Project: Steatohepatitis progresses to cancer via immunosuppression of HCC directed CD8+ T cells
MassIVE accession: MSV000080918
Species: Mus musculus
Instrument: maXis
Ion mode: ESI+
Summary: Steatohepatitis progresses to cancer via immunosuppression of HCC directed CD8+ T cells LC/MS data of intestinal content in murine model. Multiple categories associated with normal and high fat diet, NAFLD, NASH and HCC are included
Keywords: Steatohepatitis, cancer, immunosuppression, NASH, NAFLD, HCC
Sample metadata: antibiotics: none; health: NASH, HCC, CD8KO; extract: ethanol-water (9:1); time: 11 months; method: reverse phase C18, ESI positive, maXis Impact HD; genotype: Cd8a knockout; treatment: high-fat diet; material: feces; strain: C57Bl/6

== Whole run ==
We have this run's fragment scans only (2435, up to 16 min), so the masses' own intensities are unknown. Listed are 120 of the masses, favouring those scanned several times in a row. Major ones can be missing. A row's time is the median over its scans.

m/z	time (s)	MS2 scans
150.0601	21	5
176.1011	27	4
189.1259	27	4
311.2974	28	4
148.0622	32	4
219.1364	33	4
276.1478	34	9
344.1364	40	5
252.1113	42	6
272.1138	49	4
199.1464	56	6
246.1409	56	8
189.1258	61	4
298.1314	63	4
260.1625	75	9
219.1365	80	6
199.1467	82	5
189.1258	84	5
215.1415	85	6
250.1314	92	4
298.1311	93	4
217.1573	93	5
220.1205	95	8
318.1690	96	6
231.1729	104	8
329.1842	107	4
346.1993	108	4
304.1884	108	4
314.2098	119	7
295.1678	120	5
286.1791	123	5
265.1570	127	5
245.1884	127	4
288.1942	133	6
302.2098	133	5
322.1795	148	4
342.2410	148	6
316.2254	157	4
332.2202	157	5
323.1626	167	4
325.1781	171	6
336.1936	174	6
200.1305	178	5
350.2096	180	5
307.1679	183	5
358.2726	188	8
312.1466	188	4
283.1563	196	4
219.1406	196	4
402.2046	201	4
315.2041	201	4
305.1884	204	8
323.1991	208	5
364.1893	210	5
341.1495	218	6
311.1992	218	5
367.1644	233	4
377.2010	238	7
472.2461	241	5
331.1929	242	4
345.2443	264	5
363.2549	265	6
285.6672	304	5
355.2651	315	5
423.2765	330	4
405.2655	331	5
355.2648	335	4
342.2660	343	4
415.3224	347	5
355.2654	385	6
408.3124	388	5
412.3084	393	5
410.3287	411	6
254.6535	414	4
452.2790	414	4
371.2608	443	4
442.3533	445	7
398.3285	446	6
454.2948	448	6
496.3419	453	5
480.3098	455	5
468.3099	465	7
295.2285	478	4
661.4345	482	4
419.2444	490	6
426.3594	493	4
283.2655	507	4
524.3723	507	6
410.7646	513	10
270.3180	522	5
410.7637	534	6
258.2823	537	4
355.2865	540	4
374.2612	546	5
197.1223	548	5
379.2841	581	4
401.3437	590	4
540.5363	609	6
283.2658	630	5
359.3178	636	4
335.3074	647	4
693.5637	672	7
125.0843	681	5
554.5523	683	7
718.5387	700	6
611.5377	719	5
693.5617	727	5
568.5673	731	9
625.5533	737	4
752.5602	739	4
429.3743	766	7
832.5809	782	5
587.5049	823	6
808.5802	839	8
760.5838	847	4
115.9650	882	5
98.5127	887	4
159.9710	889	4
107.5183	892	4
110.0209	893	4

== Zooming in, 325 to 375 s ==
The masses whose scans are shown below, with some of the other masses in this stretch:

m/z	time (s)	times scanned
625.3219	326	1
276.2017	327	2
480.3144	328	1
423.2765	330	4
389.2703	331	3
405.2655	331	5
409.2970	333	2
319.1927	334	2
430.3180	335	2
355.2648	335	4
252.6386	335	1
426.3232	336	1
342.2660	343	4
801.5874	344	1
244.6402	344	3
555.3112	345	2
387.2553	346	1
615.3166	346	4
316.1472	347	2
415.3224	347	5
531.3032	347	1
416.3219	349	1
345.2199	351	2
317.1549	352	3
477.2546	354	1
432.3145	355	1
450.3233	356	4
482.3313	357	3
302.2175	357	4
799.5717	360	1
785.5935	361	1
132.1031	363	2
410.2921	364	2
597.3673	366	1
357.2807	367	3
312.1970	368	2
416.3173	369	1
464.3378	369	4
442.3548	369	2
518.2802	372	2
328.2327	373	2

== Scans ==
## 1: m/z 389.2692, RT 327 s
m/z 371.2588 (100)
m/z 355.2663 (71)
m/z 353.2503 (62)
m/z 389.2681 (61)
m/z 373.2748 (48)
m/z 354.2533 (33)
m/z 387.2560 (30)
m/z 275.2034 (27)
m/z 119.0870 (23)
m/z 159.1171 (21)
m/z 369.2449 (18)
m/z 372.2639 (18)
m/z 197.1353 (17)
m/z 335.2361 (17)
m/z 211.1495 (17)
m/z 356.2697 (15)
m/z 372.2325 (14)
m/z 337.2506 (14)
The ion is C24H37O4+.
Peaks:
  m/z 119.0870 C9H11+
  m/z 159.1171 C12H15+
  m/z 197.1353 C15H17+
  m/z 211.1495 C16H19+
  m/z 275.2034 C18H27O2+
  m/z 335.2361 C24H31O+ loss of 3 H2O
  m/z 353.2503 C24H33O2+ loss of 2 H2O
  m/z 371.2588 C24H35O3+ loss of H2O
  m/z 389.2681 C24H37O4+ (precursor)

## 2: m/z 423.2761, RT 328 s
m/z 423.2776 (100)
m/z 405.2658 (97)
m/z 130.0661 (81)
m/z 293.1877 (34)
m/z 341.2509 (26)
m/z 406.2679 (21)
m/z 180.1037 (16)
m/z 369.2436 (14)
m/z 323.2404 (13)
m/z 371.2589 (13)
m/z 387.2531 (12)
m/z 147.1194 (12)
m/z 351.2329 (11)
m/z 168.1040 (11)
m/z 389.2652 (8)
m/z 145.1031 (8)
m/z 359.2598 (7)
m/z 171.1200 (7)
Tentative composition C24H39O6+. This scan alone may not settle the call.
Peaks:
  m/z 145.1031 C11H13+
  m/z 147.1194 C11H15+
  m/z 171.1200 C13H15+
  m/z 323.2404 C23H31O+
  m/z 341.2509 C23H33O2+
  m/z 351.2329 C24H31O2+
  m/z 359.2598 C23H35O3+ loss of CH2O2 + H2O
  m/z 369.2436 C24H33O3+ loss of 3 H2O
  m/z 387.2531 C24H35O4+ loss of 2 H2O
  m/z 405.2658 C24H37O5+ loss of H2O
  m/z 423.2776 C24H39O6+ (precursor)

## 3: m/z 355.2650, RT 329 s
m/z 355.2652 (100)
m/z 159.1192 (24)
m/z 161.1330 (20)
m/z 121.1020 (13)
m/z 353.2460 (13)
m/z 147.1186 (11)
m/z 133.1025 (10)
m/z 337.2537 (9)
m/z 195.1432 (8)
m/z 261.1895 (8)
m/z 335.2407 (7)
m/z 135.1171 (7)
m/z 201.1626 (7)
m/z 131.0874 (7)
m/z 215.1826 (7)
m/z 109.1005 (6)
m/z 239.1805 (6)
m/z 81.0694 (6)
Tentative composition C24H35O2+.
Peaks:
  m/z 81.0694 C6H9+
  m/z 109.1005 C8H13+
  m/z 121.1020 C9H13+
  m/z 131.0874 C10H11+
  m/z 133.1025 C10H13+
  m/z 135.1171 C10H15+
  m/z 147.1186 C11H15+
  m/z 159.1192 C12H15+
  m/z 161.1330 C12H17+
  m/z 215.1826 C16H23+
  m/z 239.1805 C18H23+
  m/z 261.1895 C17H25O2+ loss of C7H10
  m/z 337.2537 C24H33O+ loss of H2O
  m/z 355.2652 C24H35O2+ (precursor)

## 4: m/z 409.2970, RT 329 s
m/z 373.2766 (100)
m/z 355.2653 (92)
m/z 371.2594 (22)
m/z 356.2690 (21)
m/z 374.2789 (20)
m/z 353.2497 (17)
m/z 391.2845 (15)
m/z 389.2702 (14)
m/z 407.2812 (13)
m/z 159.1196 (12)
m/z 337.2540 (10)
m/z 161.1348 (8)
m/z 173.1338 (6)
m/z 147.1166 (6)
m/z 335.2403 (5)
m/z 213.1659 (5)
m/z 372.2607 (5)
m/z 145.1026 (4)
[M+H]+ of C24H40O5; probably Muricholic acid, CC(CCC(=O)O)C1CCC2C3C(O)C(O)C4CC(O)CCC4(C)C3CCC12C or a near isomer.
Peaks:
  m/z 145.1026 C11H13+
  m/z 147.1166 C11H15+
  m/z 159.1196 C12H15+
  m/z 161.1348 C12H17+
  m/z 173.1338 C13H17+
  m/z 213.1659 C16H21+
  m/z 337.2540 C24H33O+
  m/z 355.2653 C24H35O2+ loss of 3 H2O
  m/z 373.2766 C24H37O3+ loss of 2 H2O
  m/z 391.2845 C24H39O4+ loss of H2O
Structure candidates for C24H40O5 [M+H]+, most likely first:
  Muricholic acid, CC(CCC(=O)O)C1CCC2C3C(O)C(O)C4CC(O)CCC4(C)C3CCC12C 18%
  3alpha,11beta,12beta-Trihydroxy-5beta-cholan-24-oic Acid, CC(CCC(=O)O)C1CCC2C3CCC4CC(O)CCC4(C)C3C(O)C(O)C12C 4%
  3beta,5alpha,6beta-Trihydroxycholan-24-oic Acid, CC(CCC(=O)O)C1CCC2C3CC(O)C4(O)CC(O)CCC4(C)C3CCC12C 3%
  none of these 75%

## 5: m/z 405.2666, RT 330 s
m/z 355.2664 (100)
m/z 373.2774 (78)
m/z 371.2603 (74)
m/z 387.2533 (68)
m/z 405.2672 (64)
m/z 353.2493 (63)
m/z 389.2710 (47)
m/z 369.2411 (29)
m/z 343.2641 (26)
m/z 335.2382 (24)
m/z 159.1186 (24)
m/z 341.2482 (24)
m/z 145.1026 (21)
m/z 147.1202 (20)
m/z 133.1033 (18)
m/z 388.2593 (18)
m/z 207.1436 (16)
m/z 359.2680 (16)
The ion is C24H37O5+.

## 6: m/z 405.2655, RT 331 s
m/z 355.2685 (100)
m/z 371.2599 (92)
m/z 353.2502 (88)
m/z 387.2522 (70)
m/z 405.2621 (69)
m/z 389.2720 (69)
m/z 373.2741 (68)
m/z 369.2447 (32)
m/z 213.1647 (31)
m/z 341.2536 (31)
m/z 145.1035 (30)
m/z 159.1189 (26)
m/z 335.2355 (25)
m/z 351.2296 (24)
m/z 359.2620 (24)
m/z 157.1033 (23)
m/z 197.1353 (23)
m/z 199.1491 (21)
The ion is C24H37O5+.

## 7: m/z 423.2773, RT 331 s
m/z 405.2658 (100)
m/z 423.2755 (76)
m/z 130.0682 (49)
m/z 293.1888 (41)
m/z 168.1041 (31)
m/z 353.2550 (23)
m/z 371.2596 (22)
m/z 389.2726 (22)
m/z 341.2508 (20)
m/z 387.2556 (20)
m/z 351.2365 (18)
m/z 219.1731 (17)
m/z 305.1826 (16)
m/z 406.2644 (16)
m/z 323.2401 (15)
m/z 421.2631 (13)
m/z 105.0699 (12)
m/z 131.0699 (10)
Tentative composition C24H39O6+. This scan alone may not settle the call.

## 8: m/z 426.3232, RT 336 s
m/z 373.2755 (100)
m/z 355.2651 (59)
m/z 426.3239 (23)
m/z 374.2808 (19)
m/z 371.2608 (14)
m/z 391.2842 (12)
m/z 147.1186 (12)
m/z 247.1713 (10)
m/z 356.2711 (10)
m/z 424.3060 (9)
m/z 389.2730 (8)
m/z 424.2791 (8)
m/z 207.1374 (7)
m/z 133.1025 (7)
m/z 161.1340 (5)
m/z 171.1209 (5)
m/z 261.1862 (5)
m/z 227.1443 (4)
Comes out with scan 4, and together they fit one molecule, C24H40O5, as [M+H]+ there and [M+NH4]+ here. From this scan alone: cholic acid, CC(CCC(=O)O)C1CCC2C3C(O)CC4CC(O)CCC4(C)C3CC(O)C12C or a close isomer (C24H40O5, [M+NH4]+).
Peaks:
  m/z 133.1025 C10H13+
  m/z 147.1186 C11H15+
  m/z 161.1340 C12H17+
  m/z 207.1374 C13H19O2+
  m/z 227.1443 C16H19O+
  m/z 355.2651 C24H35O2+
  m/z 373.2755 C24H37O3+ loss of 2 H2O + NH3
  m/z 391.2842 C24H39O4+ loss of H2O + NH3
  m/z 426.3239 C24H44NO5+ (precursor)
Structure candidates for C24H40O5 [M+NH4]+, most likely first:
  cholic acid, CC(CCC(=O)O)C1CCC2C3C(O)CC4CC(O)CCC4(C)C3CC(O)C12C 36%
  Muricholic acid, CC(CCC(=O)O)C1CCC2C3C(O)C(O)C4CC(O)CCC4(C)C3CCC12C 16%
  1,3,12-Trihydroxycholan-24-oic acid, CC(CCC(=O)O)C1CCC2C3CCC4CC(O)CC(O)C4(C)C3CC(O)C12C 5%
  avicholic acid, CC(CCC(=O)O)C1C(O)CC2C3C(O)CC4CC(O)CCC4(C)C3CCC21C 4%
  6a,12a-Dihydroxylithocholic acid, CC(CCC(=O)O)C1CCC2C3CC(O)C4CC(O)CCC4(C)C3CC(O)C12C 4%
  none of these 35%

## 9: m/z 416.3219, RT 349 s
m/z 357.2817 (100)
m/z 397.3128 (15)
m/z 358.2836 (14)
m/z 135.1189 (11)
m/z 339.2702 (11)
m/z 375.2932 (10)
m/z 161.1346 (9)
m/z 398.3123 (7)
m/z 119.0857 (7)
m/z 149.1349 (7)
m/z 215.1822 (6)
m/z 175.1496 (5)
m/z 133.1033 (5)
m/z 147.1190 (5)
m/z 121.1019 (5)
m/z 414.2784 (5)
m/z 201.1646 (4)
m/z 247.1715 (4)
Tentative composition C26H42NO3+. This scan alone may not settle the call.
Peaks:
  m/z 119.0857 C9H11+
  m/z 121.1019 C9H13+
  m/z 133.1033 C10H13+
  m/z 135.1189 C10H15+
  m/z 147.1190 C11H15+
  m/z 149.1349 C11H17+
  m/z 161.1346 C12H17+
  m/z 175.1496 C13H19+
  m/z 201.1646 C15H21+
  m/z 215.1822 C16H23+
  m/z 247.1715 C16H23O2+
  m/z 339.2702 C24H35O+ loss of C2H7NO2
  m/z 357.2817 C24H37O2+ loss of C2H5NO
  m/z 375.2932 C24H39O3+ loss of C2H3N
  m/z 398.3123 C26H40NO2+ loss of H2O

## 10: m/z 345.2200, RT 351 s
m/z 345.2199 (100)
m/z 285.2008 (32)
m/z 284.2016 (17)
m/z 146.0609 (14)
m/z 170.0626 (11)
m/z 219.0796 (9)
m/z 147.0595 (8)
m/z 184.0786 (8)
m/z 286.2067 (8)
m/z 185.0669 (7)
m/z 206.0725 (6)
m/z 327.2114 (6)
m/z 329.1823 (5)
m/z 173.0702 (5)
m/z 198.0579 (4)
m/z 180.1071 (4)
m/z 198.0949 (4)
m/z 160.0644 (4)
Tentative composition C20H29N2O3+. This scan alone may not settle the call.
Peaks:
  m/z 146.0609 C9H8NO+
  m/z 170.0626 C11H8NO+
  m/z 184.0786 C12H10NO+
  m/z 198.0949 C13H12NO+
  m/z 219.0796 C11H11N2O3+
  m/z 284.2016 C19H26NO+ loss of CH3NO2
  m/z 285.2008 C18H25N2O+ loss of C2H4O2
  m/z 327.2114 C20H27N2O2+ loss of H2O
  m/z 345.2199 C20H29N2O3+ (precursor)

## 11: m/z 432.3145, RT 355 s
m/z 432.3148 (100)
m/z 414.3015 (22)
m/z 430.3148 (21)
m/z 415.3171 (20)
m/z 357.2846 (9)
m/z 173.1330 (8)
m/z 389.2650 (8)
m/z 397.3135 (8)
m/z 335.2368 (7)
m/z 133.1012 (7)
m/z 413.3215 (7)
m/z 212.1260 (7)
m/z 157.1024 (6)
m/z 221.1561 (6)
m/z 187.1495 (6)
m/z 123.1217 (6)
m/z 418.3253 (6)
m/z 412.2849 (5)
Tentative composition C26H42NO4+. This scan alone may not settle the call.

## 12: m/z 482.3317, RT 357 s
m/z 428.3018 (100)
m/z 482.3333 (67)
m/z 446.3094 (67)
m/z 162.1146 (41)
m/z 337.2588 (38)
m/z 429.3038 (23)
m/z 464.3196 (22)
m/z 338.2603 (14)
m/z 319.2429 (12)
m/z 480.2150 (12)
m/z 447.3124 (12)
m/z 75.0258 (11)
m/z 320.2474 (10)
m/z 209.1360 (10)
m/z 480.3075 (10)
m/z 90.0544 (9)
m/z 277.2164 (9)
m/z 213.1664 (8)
[M+H]+ of C27H47NO4S; a weak lead is CSCCNC(=O)CCC(C)C1CCC2C3C(O)CC4CC(O)CCC4(C)C3CC(O)C12C or something close to it. Class: Steroids and steroid derivatives.
Peaks:
  m/z 75.0258 C3H7S+
  m/z 90.0544 C3H8NO2+
  m/z 162.1146 C7H16NO3+
  m/z 277.2164 C18H29O2+
  m/z 319.2429 C24H31+
  m/z 428.3018 C27H42NOS+ loss of 3 H2O
  m/z 446.3094 C27H44NO2S+ loss of 2 H2O
  m/z 464.3196 C27H46NO3S+ loss of H2O
  m/z 482.3333 C27H48NO4S+ (precursor)
Structure candidates for C27H47NO4S [M+H]+, most likely first:
  CSCCNC(=O)CCC(C)C1CCC2C3C(O)CC4CC(O)CCC4(C)C3CC(O)C12C 41%
  CSCCNC(=O)CCC(C)C1CCC2C3C(O)C(O)C4CC(O)CCC4(C)C3CCC12C 12%
  none of these 47%

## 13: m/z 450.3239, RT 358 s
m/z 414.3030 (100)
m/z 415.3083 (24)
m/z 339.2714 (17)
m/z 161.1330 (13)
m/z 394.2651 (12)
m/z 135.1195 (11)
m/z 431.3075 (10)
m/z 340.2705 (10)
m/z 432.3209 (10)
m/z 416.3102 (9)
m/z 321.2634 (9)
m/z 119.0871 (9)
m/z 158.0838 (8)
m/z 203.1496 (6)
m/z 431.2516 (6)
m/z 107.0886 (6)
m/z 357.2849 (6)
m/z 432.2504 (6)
[M+H]+ of C26H43NO5; probably Glycohyodeoxycholic acid, CC(CCC(=O)NCC(=O)O)C1CCC2C3CC(O)C4CC(O)CCC4(C)C3CCC12C or a near isomer.
Peaks:
  m/z 119.0871 C9H11+
  m/z 135.1195 C10H15+
  m/z 158.0838 C7H12NO3+
  m/z 161.1330 C12H17+
  m/z 339.2714 C24H35O+
  m/z 357.2849 C24H37O2+ loss of C2H7NO3
  m/z 394.2651 C22H36NO5+ loss of C4H8
  m/z 414.3030 C26H40NO3+ loss of 2 H2O

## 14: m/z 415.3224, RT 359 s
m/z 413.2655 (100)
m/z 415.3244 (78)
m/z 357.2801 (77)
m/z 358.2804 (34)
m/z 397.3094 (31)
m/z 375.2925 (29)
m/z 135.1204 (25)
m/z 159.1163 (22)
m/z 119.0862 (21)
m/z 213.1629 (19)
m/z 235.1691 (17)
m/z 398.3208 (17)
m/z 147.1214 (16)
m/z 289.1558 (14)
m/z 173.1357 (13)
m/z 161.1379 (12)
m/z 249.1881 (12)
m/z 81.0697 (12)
Tentative composition C27H43O3+.
Peaks:
  m/z 81.0697 C6H9+
  m/z 119.0862 C9H11+
  m/z 159.1163 C12H15+
  m/z 173.1357 C13H17+
  m/z 235.1691 C15H23O2+
  m/z 249.1881 C16H25O2+
  m/z 357.2801 C24H37O2+ loss of C3H6O
  m/z 375.2925 C24H39O3+ loss of C3H4
  m/z 397.3094 C27H41O2+ loss of H2O
  m/z 415.3244 C27H43O3+ (precursor)

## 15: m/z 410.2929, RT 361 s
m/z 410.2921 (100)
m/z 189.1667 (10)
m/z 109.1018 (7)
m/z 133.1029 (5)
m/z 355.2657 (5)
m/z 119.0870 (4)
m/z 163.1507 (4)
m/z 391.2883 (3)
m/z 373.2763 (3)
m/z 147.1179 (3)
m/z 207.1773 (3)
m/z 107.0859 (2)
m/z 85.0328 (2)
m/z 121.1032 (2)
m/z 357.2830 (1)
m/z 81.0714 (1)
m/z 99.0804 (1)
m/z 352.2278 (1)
Tentative composition C23H40NO5+.
Peaks:
  m/z 81.0714 C6H9+
  m/z 99.0804 C6H11O+
  m/z 107.0859 C8H11+
  m/z 109.1018 C8H13+
  m/z 119.0870 C9H11+
  m/z 121.1032 C9H13+
  m/z 133.1029 C10H13+
  m/z 147.1179 C11H15+
  m/z 163.1507 C12H19+
  m/z 189.1667 C14H21+
  m/z 207.1773 C14H23O+
  m/z 410.2921 C23H40NO5+ (precursor)

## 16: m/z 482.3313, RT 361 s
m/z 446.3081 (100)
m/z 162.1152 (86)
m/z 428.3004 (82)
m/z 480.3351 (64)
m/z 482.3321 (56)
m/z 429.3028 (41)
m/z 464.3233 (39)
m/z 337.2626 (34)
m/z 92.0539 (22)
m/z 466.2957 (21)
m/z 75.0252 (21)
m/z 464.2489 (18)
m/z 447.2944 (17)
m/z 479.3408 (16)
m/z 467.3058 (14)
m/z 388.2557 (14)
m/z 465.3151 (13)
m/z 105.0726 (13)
[M+H]+ of C27H47NO4S; a weak lead is CSCCNC(=O)CCC(C)C1CCC2C3C(O)CC4CC(O)CCC4(C)C3CC(O)C12C or something close to it. Class: Steroids and steroid derivatives. This scan alone may not settle the call.
Peaks:
  m/z 92.0539 C3H10NS+
  m/z 162.1152 C7H16NO3+
  m/z 388.2557 C20H38NO4S+ loss of C7H10
  m/z 428.3004 C27H42NOS+ loss of 3 H2O
  m/z 429.3028 C24H45O4S+ loss of C3H3N
  m/z 446.3081 C27H44NO2S+ loss of 2 H2O
  m/z 447.2944 C27H43O3S+ loss of H2O + NH3
  m/z 464.3233 C27H46NO3S+ loss of H2O
  m/z 482.3321 C27H48NO4S+ (precursor)
Structure candidates for C27H47NO4S [M+H]+, most likely first:
  CSCCNC(=O)CCC(C)C1CCC2C3C(O)CC4CC(O)CCC4(C)C3CC(O)C12C 33%
  CSCCNC(=O)CCC(C)C1CCC2C3C(O)C(O)C4CC(O)CCC4(C)C3CCC12C 10%
  none of these 57%

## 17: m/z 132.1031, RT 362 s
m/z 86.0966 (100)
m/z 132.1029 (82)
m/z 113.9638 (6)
C6H14NO2+; most likely C6H13NO2 as [M+H]+. No structure assigned. This scan alone may not settle the call.
Peaks:
  m/z 86.0966 C5H12N+ loss of CH2O2
  m/z 132.1029 C6H14NO2+ (precursor)
Structure candidates for C6H13NO2 [M+H]+, most likely first:
  Leucine, CC(C)CC(N)C(=O)O 37%
  Isoleucine, CCC(C)C(N)C(=O)O 8%
  none of these 55%

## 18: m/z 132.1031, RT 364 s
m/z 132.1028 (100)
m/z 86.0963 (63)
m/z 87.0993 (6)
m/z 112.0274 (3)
C6H14NO2+; most likely C6H13NO2 as [M+H]+. No structure assigned. Class: Carboxylic acids and derivatives.
Peaks:
  m/z 86.0963 C5H12N+ loss of CH2O2
  m/z 132.1028 C6H14NO2+ (precursor)
Structure candidates for C6H13NO2 [M+H]+, most likely first:
  Leucine, CC(C)CC(N)C(=O)O 45%
  Isoleucine, CCC(C)C(N)C(=O)O 9%
  none of these 46%

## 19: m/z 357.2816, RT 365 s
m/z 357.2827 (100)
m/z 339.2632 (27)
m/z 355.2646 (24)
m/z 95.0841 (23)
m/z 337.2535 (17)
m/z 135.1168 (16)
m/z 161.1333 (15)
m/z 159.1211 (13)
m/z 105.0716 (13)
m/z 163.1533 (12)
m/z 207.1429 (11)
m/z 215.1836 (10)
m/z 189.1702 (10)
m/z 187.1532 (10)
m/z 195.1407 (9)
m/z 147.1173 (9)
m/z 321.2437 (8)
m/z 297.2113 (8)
Tentative composition C24H37O2+. This scan alone may not settle the call.

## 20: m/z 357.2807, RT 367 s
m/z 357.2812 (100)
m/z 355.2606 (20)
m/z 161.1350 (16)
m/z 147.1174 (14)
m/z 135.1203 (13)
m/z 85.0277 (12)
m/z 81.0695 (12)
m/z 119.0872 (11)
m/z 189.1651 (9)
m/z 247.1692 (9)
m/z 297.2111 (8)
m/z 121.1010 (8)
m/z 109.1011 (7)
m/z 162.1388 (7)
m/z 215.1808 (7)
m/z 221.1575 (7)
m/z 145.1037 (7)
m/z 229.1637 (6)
Tentative composition C24H37O2+.
Peaks:
  m/z 81.0695 C6H9+
  m/z 85.0277 C4H5O2+
  m/z 109.1011 C8H13+
  m/z 119.0872 C9H11+
  m/z 121.1010 C9H13+
  m/z 145.1037 C11H13+
  m/z 147.1174 C11H15+
  m/z 161.1350 C12H17+
  m/z 189.1651 C14H21+
  m/z 215.1808 C16H23+
  m/z 221.1575 C14H21O2+
  m/z 247.1692 C16H23O2+
  m/z 357.2812 C24H37O2+ (precursor)

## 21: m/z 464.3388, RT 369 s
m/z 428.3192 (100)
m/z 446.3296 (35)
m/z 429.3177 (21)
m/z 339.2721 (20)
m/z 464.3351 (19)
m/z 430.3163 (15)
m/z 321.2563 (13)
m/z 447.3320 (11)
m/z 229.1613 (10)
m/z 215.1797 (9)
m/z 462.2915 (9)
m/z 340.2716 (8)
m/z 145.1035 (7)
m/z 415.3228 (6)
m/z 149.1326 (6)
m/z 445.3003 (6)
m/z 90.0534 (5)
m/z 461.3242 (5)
[M+H]+ of C27H45NO5; probably Ala-DCA, CC(NC(=O)CCC(C)C1CCC2C3CCC4CC(O)CCC4(C)C3CC(O)C12C)C(=O)O or a near isomer.
Peaks:
  m/z 145.1035 C11H13+
  m/z 149.1326 C11H17+
  m/z 215.1797 C16H23+
  m/z 229.1613 C16H21O+
  m/z 339.2721 C24H35O+
  m/z 428.3192 C27H42NO3+ loss of 2 H2O
  m/z 446.3296 C27H44NO4+ loss of H2O
Structure candidates for C27H45NO5 [M+H]+, most likely first:
  Ala-DCA, CC(NC(=O)CCC(C)C1CCC2C3CCC4CC(O)CCC4(C)C3CC(O)C12C)C(=O)O 16%
  CC(CCC(=O)N(C)CC(=O)O)C1CCC2C3CCC4CC(O)CCC4(C)C3CC(O)C12C 10%
  none of these 74%

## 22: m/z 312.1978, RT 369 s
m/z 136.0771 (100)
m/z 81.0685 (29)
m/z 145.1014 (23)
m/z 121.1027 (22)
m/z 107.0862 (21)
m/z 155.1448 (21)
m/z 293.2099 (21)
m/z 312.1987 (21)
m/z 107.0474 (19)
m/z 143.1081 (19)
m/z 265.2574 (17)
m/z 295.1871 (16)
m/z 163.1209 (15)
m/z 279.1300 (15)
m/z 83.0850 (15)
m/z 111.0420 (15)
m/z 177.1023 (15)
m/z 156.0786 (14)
Tentative composition C20H26NO2+. This scan alone may not settle the call.

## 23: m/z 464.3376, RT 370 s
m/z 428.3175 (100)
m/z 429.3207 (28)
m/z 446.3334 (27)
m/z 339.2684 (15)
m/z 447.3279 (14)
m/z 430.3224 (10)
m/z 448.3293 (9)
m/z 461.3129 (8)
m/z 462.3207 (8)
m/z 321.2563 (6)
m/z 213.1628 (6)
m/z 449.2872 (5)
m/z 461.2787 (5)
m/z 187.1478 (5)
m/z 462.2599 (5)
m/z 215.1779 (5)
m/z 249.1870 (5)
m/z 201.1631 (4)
[M+H]+ of C27H45NO5; probably Ala-DCA, CC(NC(=O)CCC(C)C1CCC2C3CCC4CC(O)CCC4(C)C3CC(O)C12C)C(=O)O or a near isomer. Class: Steroids and steroid derivatives.
Peaks:
  m/z 187.1478 C14H19+
  m/z 201.1631 C15H21+
  m/z 249.1870 C16H25O2+
  m/z 339.2684 C24H35O+
  m/z 428.3175 C27H42NO3+ loss of 2 H2O
  m/z 446.3334 C27H44NO4+ loss of H2O
Structure candidates for C27H45NO5 [M+H]+, most likely first:
  Ala-DCA, CC(NC(=O)CCC(C)C1CCC2C3CCC4CC(O)CCC4(C)C3CC(O)C12C)C(=O)O 15%
  CC(CCC(=O)N(C)CC(=O)O)C1CCC2C3CCC4CC(O)CCC4(C)C3CC(O)C12C 10%
  none of these 75%

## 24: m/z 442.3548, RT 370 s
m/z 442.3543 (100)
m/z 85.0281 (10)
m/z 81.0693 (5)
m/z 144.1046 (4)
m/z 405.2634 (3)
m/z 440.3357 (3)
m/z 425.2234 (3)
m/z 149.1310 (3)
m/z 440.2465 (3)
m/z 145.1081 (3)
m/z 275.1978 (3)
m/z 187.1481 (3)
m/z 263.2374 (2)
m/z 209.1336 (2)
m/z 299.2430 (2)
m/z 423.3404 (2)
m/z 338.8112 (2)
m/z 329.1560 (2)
Tentative composition C25H48NO5+. This scan alone may not settle the call.

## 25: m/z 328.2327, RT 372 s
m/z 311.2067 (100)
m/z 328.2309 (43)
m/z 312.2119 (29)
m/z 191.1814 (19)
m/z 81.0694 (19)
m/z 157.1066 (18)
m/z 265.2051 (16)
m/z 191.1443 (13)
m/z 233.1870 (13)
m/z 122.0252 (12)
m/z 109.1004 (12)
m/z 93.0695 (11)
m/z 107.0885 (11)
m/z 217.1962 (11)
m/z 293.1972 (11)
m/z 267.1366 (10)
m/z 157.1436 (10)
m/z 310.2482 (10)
Tentative composition C18H34NO2S+. This scan alone may not settle the call.
Peaks:
  m/z 81.0694 C6H9+
  m/z 93.0695 C7H9+
  m/z 109.1004 C8H13+
  m/z 157.1066 C9H17S+
  m/z 191.1443 C13H19O+
  m/z 191.1814 C14H23+
  m/z 217.1962 C16H25+
  m/z 293.1972 C18H29OS+ loss of H2O + NH3
  m/z 311.2067 C18H31O2S+ loss of NH3
  m/z 328.2309 C18H34NO2S+ (precursor)

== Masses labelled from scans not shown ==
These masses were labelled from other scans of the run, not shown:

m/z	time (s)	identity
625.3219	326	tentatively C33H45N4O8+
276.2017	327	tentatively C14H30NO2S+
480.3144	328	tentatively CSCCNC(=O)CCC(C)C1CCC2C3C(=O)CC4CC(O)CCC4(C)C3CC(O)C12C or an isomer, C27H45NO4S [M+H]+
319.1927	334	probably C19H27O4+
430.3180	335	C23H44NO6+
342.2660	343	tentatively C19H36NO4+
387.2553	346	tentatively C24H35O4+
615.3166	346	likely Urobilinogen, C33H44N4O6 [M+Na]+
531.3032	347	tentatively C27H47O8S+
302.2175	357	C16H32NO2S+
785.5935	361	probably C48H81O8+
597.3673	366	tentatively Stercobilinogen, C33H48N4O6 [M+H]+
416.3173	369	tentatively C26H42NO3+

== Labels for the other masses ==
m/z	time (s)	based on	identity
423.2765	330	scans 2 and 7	tentatively C24H39O6+
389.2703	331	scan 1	C24H37O4+
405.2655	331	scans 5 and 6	probably C24H37O5+
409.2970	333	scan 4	likely Muricholic acid or an isomer, C24H40O5 [M+H]+
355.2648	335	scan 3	tentatively C24H35O2+
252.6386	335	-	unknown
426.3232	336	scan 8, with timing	cholic acid or an isomer, C24H40O5 [M+NH4]+, though it may just be [M+NH4]+ of the molecule that gives 409.2970 (likely Muricholic acid or an isomer)
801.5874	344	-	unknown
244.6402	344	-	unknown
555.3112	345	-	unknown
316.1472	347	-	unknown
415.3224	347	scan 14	tentatively C27H43O3+
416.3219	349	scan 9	tentatively C26H42NO3+
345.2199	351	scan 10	tentatively C20H29N2O3+
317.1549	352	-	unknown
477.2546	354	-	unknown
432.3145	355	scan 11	tentatively C26H42NO4+
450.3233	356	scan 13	likely Glycohyodeoxycholic acid or an isomer, C26H43NO5 [M+H]+
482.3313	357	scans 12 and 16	tentatively CSCCNC(=O)CCC(C)C1CCC2C3C(O)CC4CC(O)CCC4(C)C3CC(O)C12C or an isomer, C27H47NO4S [M+H]+
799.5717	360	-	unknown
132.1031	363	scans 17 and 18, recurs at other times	probably C6H13NO2 [M+H]+ (perhaps background, or a peak's tail)
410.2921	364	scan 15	tentatively C23H40NO5+
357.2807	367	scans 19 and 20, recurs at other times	tentatively C24H37O2+ (perhaps background, or a peak's tail)
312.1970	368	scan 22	tentatively C20H26NO2+
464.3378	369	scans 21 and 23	likely Ala-DCA or an isomer, C27H45NO5 [M+H]+
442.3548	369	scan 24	tentatively C25H48NO5+
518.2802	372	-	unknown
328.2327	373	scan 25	tentatively C18H34NO2S+